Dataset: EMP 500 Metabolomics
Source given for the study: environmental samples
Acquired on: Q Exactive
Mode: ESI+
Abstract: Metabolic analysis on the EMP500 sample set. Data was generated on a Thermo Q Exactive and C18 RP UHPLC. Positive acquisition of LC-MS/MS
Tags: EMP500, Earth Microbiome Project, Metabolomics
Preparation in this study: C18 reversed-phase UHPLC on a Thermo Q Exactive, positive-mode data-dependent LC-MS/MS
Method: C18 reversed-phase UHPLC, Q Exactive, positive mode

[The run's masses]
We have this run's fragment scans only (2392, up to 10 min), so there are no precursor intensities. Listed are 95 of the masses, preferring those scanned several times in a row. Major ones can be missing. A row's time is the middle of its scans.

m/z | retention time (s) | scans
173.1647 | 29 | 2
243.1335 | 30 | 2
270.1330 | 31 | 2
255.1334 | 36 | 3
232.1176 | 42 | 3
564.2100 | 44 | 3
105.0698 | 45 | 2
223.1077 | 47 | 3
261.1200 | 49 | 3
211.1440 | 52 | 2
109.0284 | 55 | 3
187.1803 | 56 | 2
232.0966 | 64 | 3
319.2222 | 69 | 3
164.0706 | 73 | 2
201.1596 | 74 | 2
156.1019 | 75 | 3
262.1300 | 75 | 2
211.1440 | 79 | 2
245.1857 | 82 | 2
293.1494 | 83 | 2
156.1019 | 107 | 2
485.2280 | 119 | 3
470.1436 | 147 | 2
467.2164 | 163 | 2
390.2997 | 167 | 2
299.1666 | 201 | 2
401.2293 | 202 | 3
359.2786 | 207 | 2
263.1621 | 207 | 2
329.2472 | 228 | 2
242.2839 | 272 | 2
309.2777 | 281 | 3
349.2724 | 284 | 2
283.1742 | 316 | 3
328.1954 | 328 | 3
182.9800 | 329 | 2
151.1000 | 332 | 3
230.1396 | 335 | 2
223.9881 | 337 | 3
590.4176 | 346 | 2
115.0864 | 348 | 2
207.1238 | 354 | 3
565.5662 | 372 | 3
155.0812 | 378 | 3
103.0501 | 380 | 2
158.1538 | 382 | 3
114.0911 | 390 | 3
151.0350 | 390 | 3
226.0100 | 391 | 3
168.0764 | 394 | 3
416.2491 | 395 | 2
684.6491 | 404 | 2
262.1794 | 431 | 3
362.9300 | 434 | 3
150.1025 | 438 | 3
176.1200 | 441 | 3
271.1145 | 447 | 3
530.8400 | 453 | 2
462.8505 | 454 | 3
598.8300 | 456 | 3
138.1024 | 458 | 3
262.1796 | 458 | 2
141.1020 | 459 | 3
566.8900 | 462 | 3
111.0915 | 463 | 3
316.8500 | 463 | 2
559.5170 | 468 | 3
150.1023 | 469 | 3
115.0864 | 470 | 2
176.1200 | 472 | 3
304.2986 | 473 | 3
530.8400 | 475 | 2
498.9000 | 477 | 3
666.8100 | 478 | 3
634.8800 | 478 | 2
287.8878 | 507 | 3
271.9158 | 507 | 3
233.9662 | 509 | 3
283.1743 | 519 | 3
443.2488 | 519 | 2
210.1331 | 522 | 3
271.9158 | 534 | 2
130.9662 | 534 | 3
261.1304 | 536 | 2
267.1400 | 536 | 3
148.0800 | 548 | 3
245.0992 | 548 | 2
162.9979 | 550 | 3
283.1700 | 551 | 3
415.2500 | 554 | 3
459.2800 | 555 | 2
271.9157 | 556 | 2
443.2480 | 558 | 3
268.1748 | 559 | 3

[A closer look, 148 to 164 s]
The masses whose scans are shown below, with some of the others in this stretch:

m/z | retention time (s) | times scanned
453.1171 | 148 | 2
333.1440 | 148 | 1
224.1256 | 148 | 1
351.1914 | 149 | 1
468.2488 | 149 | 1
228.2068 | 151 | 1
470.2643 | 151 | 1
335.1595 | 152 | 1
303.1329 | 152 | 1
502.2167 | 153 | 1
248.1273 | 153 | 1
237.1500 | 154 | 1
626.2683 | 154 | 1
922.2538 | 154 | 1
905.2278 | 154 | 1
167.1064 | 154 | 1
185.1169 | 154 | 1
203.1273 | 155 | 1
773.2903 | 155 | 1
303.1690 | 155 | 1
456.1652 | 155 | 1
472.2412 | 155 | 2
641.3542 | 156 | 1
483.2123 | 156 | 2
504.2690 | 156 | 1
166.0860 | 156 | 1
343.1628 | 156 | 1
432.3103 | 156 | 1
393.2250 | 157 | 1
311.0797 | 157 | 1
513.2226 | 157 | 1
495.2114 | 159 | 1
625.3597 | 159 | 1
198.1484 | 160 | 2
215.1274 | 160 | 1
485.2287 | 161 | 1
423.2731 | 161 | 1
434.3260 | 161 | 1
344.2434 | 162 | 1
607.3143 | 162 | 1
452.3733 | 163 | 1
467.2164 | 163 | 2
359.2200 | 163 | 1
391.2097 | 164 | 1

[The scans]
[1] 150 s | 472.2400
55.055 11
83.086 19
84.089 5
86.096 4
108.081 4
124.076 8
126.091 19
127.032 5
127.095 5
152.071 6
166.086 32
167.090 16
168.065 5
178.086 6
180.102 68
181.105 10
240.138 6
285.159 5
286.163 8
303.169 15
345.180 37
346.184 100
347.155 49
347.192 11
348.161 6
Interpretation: By mass alone: 168.065 C8H10NO3+, 152.071 C8H10NO2+, 126.091 C7H12NO+, 124.076 C7H10NO+, 83.086 C6H11+, 55.055 C4H7+.

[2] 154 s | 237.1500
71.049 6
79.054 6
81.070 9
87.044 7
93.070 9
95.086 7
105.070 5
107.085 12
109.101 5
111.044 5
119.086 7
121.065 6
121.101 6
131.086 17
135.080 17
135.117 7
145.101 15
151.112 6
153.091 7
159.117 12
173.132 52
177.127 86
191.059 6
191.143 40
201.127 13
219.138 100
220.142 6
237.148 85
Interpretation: By mass alone: 173.132 C13H17+, 159.117 C12H15+, 151.112 C10H15O+, 145.101 C11H13+, 135.117 C10H15+, 131.086 C10H11+, 121.101 C9H13+, 121.065 C8H9O+, 119.086 C9H11+, 111.044 C6H7O2+, 109.101 C8H13+, 107.085 C8H11+, 105.070 C8H9+, 95.086 C7H11+, 93.070 C7H9+, 87.044 C4H7O2+, 81.070 C6H9+, 79.054 C6H7+, 71.049 C4H7O+.

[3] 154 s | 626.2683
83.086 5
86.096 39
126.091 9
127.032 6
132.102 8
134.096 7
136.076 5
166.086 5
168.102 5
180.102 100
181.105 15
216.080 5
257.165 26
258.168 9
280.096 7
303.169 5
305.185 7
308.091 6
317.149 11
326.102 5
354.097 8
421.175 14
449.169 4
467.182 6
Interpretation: By mass alone: 134.096 C9H12N+, 132.102 C6H14NO2+, 126.091 C7H12NO+, 86.096 C5H12N+.

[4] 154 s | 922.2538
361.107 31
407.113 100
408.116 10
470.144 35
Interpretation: C48H44NO18+; most likely C24H20O9 as [2M+NH4]+. No structure assigned. Another ion of the same compound would help confirm this. Estimated probability 0.84.
Annotated peaks:
- 361.107 = C22H17O5+
- 407.113 = C23H19O7+
- 470.144 = C24H24NO9+

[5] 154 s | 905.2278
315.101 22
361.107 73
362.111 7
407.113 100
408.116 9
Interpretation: Comes out with scan 4, and the two masses fit one molecule, C24H20O9, as [2M+NH4]+ there and [2M+H]+ here. So this ion is probably C48H41O18+.
Annotated peaks:
- 315.101 = C21H15O3+
- 361.107 = C22H17O5+
- 407.113 = C23H19O7+

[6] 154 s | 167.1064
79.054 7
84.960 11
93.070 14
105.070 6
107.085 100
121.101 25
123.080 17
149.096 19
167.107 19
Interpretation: Composition C10H15O2+; not identified further. Estimated probability 1.00.
Annotated peaks:
- 79.054 = C6H7+
- 93.070 = C7H9+
- 105.070 = C8H9+
- 107.085 = C8H11+
- 121.101 = C9H13+
- 123.080 = C8H11O+
- 149.096 = C10H13O+
- 167.107 = C10H15O2+ precursor

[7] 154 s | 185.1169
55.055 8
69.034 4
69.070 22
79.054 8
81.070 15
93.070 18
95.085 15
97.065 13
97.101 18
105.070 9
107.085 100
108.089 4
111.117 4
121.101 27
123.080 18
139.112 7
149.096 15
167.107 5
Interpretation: Level 3: related to the [M+H-H2O]+ ion of 10-Methoxy-10-oxodecanoic acid, COC(=O)CCCCCCCCC(=O)O, with -CH2 (-14.0157 Da). (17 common, 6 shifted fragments) Ion formula C10H17O3+. The link is tentative.
Annotated peaks:
- 55.055 = C4H7+
- 69.034 = C4H5O+
- 69.070 = C5H9+
- 79.054 = C6H7+
- 81.070 = C6H9+
- 93.070 = C7H9+
- 95.085 = C7H11+
- 97.065 = C6H9O+
- 97.101 = C7H13+
- 105.070 = C8H9+
- 107.085 = C8H11+
- 111.117 = C8H15+
- 121.101 = C9H13+
- 139.112 = C9H15O+
- 149.096 = C10H13O+

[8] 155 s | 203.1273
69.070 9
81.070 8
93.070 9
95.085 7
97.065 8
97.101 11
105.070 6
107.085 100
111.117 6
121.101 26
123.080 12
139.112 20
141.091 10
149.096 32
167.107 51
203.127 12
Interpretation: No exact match. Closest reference: 10-Methoxy-10-oxodecanoic acid, COC(=O)CCCCCCCCC(=O)O ([M+H]+ 217.1434), shifted by -14.0157 (-CH2). 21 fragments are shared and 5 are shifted. Ion C10H19O4+, neutral C10H18O4. Treat the relationship as a lead only.
Annotated peaks:
- 69.070 = C5H9+
- 81.070 = C6H9+
- 93.070 = C7H9+
- 95.085 = C7H11+
- 97.065 = C6H9O+
- 97.101 = C7H13+
- 105.070 = C8H9+
- 107.085 = C8H11+
- 111.117 = C8H15+
- 121.101 = C9H13+
- 139.112 = C9H15O+
- 149.096 = C10H13O+
- 167.107 = C10H15O2+
- 203.127 = C10H19O4+ precursor

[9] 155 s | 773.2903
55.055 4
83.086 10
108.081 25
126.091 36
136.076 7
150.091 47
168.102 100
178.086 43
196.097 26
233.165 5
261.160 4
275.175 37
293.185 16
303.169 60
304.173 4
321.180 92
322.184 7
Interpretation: By mass alone: 150.091 C9H12NO+, 136.076 C8H10NO+, 126.091 C7H12NO+, 108.081 C7H10N+, 83.086 C6H11+.

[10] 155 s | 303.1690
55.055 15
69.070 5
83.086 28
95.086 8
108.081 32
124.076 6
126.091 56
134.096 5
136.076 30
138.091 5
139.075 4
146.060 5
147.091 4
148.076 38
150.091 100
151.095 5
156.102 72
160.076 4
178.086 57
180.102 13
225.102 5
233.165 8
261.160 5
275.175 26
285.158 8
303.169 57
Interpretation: Composition C17H23N2O3+; not identified further. Estimated probability 0.99.
Annotated peaks:
- 55.055 = C4H7+
- 69.070 = C5H9+
- 83.086 = C6H11+
- 95.086 = C7H11+
- 108.081 = C7H10N+
- 124.076 = C7H10NO+
- 126.091 = C7H12NO+
- 134.096 = C9H12N+
- 136.076 = C8H10NO+
- 138.091 = C8H12NO+
- 139.075 = C8H11O2+
- 146.060 = C9H8NO+
- 147.091 = C9H11N2+
- 148.076 = C9H10NO+
- 150.091 = C9H12NO+
- 156.102 = C8H14NO2+
- 160.076 = C10H10NO+
- 178.086 = C10H12NO2+
- 180.102 = C10H14NO2+
- 225.102 = C14H13N2O+
- 233.165 = C14H21N2O+
- 261.160 = C15H21N2O2+
- 275.175 = C16H23N2O2+
- 303.169 = C17H23N2O3+ precursor

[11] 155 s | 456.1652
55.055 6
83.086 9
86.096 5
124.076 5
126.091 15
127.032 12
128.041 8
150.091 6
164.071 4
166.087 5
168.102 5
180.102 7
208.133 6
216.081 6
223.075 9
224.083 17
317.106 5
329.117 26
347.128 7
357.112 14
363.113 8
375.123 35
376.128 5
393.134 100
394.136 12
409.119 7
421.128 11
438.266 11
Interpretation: Best ion formula, uncertain: C24H26NO8+. Estimated probability 0.59.
Annotated peaks:
- 55.055 = C4H7+
- 83.086 = C6H11+
- 150.091 = C9H12NO+
- 164.071 = C9H10NO2+
- 166.087 = C9H12NO2+
- 168.102 = C9H14NO2+
- 180.102 = C10H14NO2+
- 208.133 = C12H18NO2+
- 216.081 = C16H10N+
- 223.075 = C15H11O2+
- 224.083 = C15H12O2+•
- 329.117 = C22H17O3+
- 347.128 = C22H19O4+
- 357.112 = C23H17O4+
- 375.123 = C23H19O5+
- 393.134 = C23H21O6+
- 421.128 = C24H21O7+

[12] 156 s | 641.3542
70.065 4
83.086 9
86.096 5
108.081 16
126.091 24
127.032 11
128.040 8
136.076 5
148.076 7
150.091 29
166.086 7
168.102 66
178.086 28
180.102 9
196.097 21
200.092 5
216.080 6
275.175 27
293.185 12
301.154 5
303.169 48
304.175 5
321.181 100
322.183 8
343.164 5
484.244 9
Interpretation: Best ion formula, uncertain: C34H49N4O8+. Another ion of the same compound would help confirm this. Estimated probability 0.53.
Annotated peaks:
- 70.065 = C4H8N+
- 83.086 = C6H11+
- 86.096 = C5H12N+
- 108.081 = C7H10N+
- 126.091 = C7H12NO+
- 136.076 = C8H10NO+
- 148.076 = C9H10NO+
- 150.091 = C9H12NO+
- 166.086 = C9H12NO2+
- 168.102 = C9H14NO2+
- 178.086 = C10H12NO2+
- 180.102 = C10H14NO2+
- 196.097 = C10H14NO3+
- 200.092 = C9H14NO4+
- 216.080 = C16H10N+
- 275.175 = C16H23N2O2+
- 293.185 = C16H25N2O3+
- 301.154 = C17H21N2O3+
- 303.169 = C17H23N2O3+
- 321.181 = C17H25N2O4+
- 343.164 = C19H23N2O4+
- 484.244 = C26H34N3O6+

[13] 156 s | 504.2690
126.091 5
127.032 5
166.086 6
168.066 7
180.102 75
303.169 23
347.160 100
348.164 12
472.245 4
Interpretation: By mass alone: 168.066 C8H10NO3+. Formula candidates: C22H44NNaO8P+ 0.43.

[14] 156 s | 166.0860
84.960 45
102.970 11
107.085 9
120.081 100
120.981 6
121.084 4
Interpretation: C9H12NO2+; most likely C9H11NO2 as [M+H]+. No structure assigned. Estimated probability 0.97.
Structure candidates for C9H11NO2 [M+H]+, most likely first:
- Phenylalanine, NC(Cc1ccccc1)C(=O)O: 41%
- other: 59%
Annotated peaks:
- 107.085 = C8H11+
- 120.081 = C8H10N+

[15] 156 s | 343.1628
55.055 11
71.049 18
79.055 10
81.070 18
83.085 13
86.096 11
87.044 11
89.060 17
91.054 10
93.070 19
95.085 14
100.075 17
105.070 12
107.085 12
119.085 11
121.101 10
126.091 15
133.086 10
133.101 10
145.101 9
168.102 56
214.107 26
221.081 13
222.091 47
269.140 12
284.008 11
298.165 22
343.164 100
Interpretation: Best ion formula, uncertain: C17H24N2NaO4+. Another ion of the same compound would help confirm this. Estimated probability 0.59.
Annotated peaks:
- 55.055 = C4H7+
- 71.049 = C4H7O+
- 79.055 = C6H7+
- 81.070 = C6H9+
- 83.085 = C6H11+
- 86.096 = C5H12N+
- 87.044 = C4H7O2+
- 91.054 = C7H7+
- 93.070 = C7H9+
- 95.085 = C7H11+
- 100.075 = C5H10NO+
- 105.070 = C8H9+
- 107.085 = C8H11+
- 119.085 = C9H11+
- 121.101 = C9H13+
- 126.091 = C7H12NO+
- 133.101 = C10H13+
- 145.101 = C11H13+
- 168.102 = C9H14NO2+
- 214.107 = C10H16NO4+
- 221.081 = C12H13O4+
- 222.091 = C15H12NO+
- 269.140 = C17H19NO2+•
- 298.165 = C16H23N2NaO2+•
- 343.164 = C17H24N2NaO4+ precursor

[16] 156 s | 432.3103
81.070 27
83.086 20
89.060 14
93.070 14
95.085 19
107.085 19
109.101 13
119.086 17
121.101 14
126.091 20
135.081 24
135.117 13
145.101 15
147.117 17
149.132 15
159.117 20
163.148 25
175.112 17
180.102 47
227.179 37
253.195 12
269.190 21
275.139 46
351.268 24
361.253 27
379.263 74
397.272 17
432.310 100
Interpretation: Composition C26H42NO4+; not identified further. Estimated probability 0.91.
Annotated peaks:
- 81.070 = C6H9+
- 83.086 = C6H11+
- 93.070 = C7H9+
- 95.085 = C7H11+
- 107.085 = C8H11+
- 109.101 = C8H13+
- 119.086 = C9H11+
- 121.101 = C9H13+
- 135.081 = C9H11O+
- 135.117 = C10H15+
- 145.101 = C11H13+
- 147.117 = C11H15+
- 149.132 = C11H17+
- 159.117 = C12H15+
- 163.148 = C12H19+
- 175.112 = C12H15O+
- 180.102 = C10H14NO2+
- 227.179 = C17H23+
- 253.195 = C19H25+
- 269.190 = C19H25O+
- 351.268 = C25H35O+
- 361.253 = C26H33O+
- 379.263 = C26H35O2+
- 397.272 = C26H37O3+
- 432.310 = C26H42NO4+ precursor

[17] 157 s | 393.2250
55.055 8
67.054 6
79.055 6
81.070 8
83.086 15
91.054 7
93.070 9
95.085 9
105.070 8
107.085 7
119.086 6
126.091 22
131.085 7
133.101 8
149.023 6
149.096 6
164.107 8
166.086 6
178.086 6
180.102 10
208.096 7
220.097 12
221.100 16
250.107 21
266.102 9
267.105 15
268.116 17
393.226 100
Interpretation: By mass alone: 164.107 C10H14NO+, 149.096 C10H13O+, 133.101 C10H13+, 131.085 C10H11+, 126.091 C7H12NO+, 119.086 C9H11+, 107.085 C8H11+, 105.070 C8H9+, 95.085 C7H11+, 93.070 C7H9+, 91.054 C7H7+, 83.086 C6H11+, 81.070 C6H9+, 79.055 C6H7+, 67.054 C5H7+, 55.055 C4H7+.

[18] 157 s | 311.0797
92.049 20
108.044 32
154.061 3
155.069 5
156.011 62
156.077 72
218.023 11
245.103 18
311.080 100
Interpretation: Neutral formula C12H14N4O4S ([M+H]+); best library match Sulfadimethoxine, SMILES COc1nc(NS(=O)(=O)c2ccc(N)cc2)cc(OC)n1. Ambiguous: Sulfadoxine (COc1ncnc(NS(=O)(=O)c2ccc(N)cc2)c1OC) fits too. Class: Benzenoids / Benzene and substituted derivatives.
Annotated peaks:
- 92.049 = C6H6N+
- 108.044 = C6H6NO+
- 154.061 = C6H8N3O2+
- 156.011 = C6H6NO2S+
- 156.077 = C6H10N3O2+
- 218.023 = C6H8N3O4S+
- 245.103 = C12H13N4O2+
- 311.080 = C12H15N4O4S+ precursor

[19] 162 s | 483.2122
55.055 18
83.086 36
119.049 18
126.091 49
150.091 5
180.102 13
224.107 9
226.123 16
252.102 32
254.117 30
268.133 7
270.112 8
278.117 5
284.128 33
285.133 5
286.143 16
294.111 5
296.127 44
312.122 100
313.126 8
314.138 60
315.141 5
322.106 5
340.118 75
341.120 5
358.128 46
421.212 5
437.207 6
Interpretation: Best ion formula, uncertain: C26H31N2O7+. Estimated probability 0.53.
Annotated peaks:
- 55.055 = C4H7+
- 83.086 = C6H11+
- 119.049 = C8H7O+
- 126.091 = C7H12NO+
- 150.091 = C9H12NO+
- 180.102 = C10H14NO2+
- 224.107 = C15H14NO+
- 226.123 = C15H16NO+
- 252.102 = C16H14NO2+
- 254.117 = C16H16NO2+
- 268.133 = C17H18NO2+
- 270.112 = C16H16NO3+
- 278.117 = C18H16NO2+
- 284.128 = C17H18NO3+
- 286.143 = C17H20NO3+
- 294.111 = C18H16NO3+
- 296.127 = C18H18NO3+
- 312.122 = C18H18NO4+
- 314.138 = C18H20NO4+
- 322.106 = C19H16NO4+
- 340.118 = C19H18NO5+
- 358.128 = C19H20NO6+
- 421.212 = C25H29N2O4+
- 437.207 = C25H29N2O5+

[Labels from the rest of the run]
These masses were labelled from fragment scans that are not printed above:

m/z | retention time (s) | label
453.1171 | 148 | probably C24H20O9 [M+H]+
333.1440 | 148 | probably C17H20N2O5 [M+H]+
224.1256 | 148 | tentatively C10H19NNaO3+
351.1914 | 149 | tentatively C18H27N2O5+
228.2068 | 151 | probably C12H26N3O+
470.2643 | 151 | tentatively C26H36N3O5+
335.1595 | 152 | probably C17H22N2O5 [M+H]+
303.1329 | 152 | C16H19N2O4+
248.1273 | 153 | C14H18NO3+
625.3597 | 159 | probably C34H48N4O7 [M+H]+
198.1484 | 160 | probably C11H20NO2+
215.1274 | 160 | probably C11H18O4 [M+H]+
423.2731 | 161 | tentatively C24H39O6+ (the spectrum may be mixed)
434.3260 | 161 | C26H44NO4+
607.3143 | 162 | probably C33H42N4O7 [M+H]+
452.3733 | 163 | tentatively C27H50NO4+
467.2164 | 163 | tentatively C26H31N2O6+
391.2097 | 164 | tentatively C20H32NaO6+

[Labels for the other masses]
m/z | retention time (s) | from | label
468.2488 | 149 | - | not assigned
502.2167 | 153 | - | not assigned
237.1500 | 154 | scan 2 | not assigned
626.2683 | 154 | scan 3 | not assigned
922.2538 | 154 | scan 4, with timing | probably [2M+NH4]+ of the molecule that gives 905.2278 (C24H20O9)
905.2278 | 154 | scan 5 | probably C24H20O9 [2M+H]+
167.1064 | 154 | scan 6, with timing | probably [M+H-2H2O]+ of the molecule that gives 203.1273 (C10H18O4)
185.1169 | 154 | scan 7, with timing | probably [M+H-H2O]+ of the molecule that gives 203.1273 (C10H18O4)
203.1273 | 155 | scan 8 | probably C10H18O4 [M+H]+
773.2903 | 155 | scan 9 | not assigned
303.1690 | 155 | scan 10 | C17H23N2O3+
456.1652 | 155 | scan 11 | tentatively C24H26NO8+
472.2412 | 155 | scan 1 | not assigned
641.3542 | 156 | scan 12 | tentatively C34H49N4O8+
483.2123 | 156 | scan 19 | tentatively C26H31N2O7+
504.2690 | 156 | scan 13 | not assigned
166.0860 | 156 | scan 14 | probably C9H11NO2 [M+H]+
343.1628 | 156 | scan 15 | tentatively C17H24N2NaO4+
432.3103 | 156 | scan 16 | C26H42NO4+
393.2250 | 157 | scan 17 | not assigned
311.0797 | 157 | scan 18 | putatively Sulfadimethoxine or an isomer, C12H14N4O4S [M+H]+, often an added standard
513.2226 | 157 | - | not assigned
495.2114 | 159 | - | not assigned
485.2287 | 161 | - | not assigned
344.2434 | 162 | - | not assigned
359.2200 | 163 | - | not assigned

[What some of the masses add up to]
- At 154 s, 2 masses probably come from one molecule, C24H20O9: 905.2278 [2M+H]+ and 922.2538 [2M+NH4]+.
- At 155 s, 3 masses probably come from one molecule, C10H18O4: 203.1273 [M+H]+, 185.1169 [M+H-H2O]+ and 167.1064 [M+H-2H2O]+.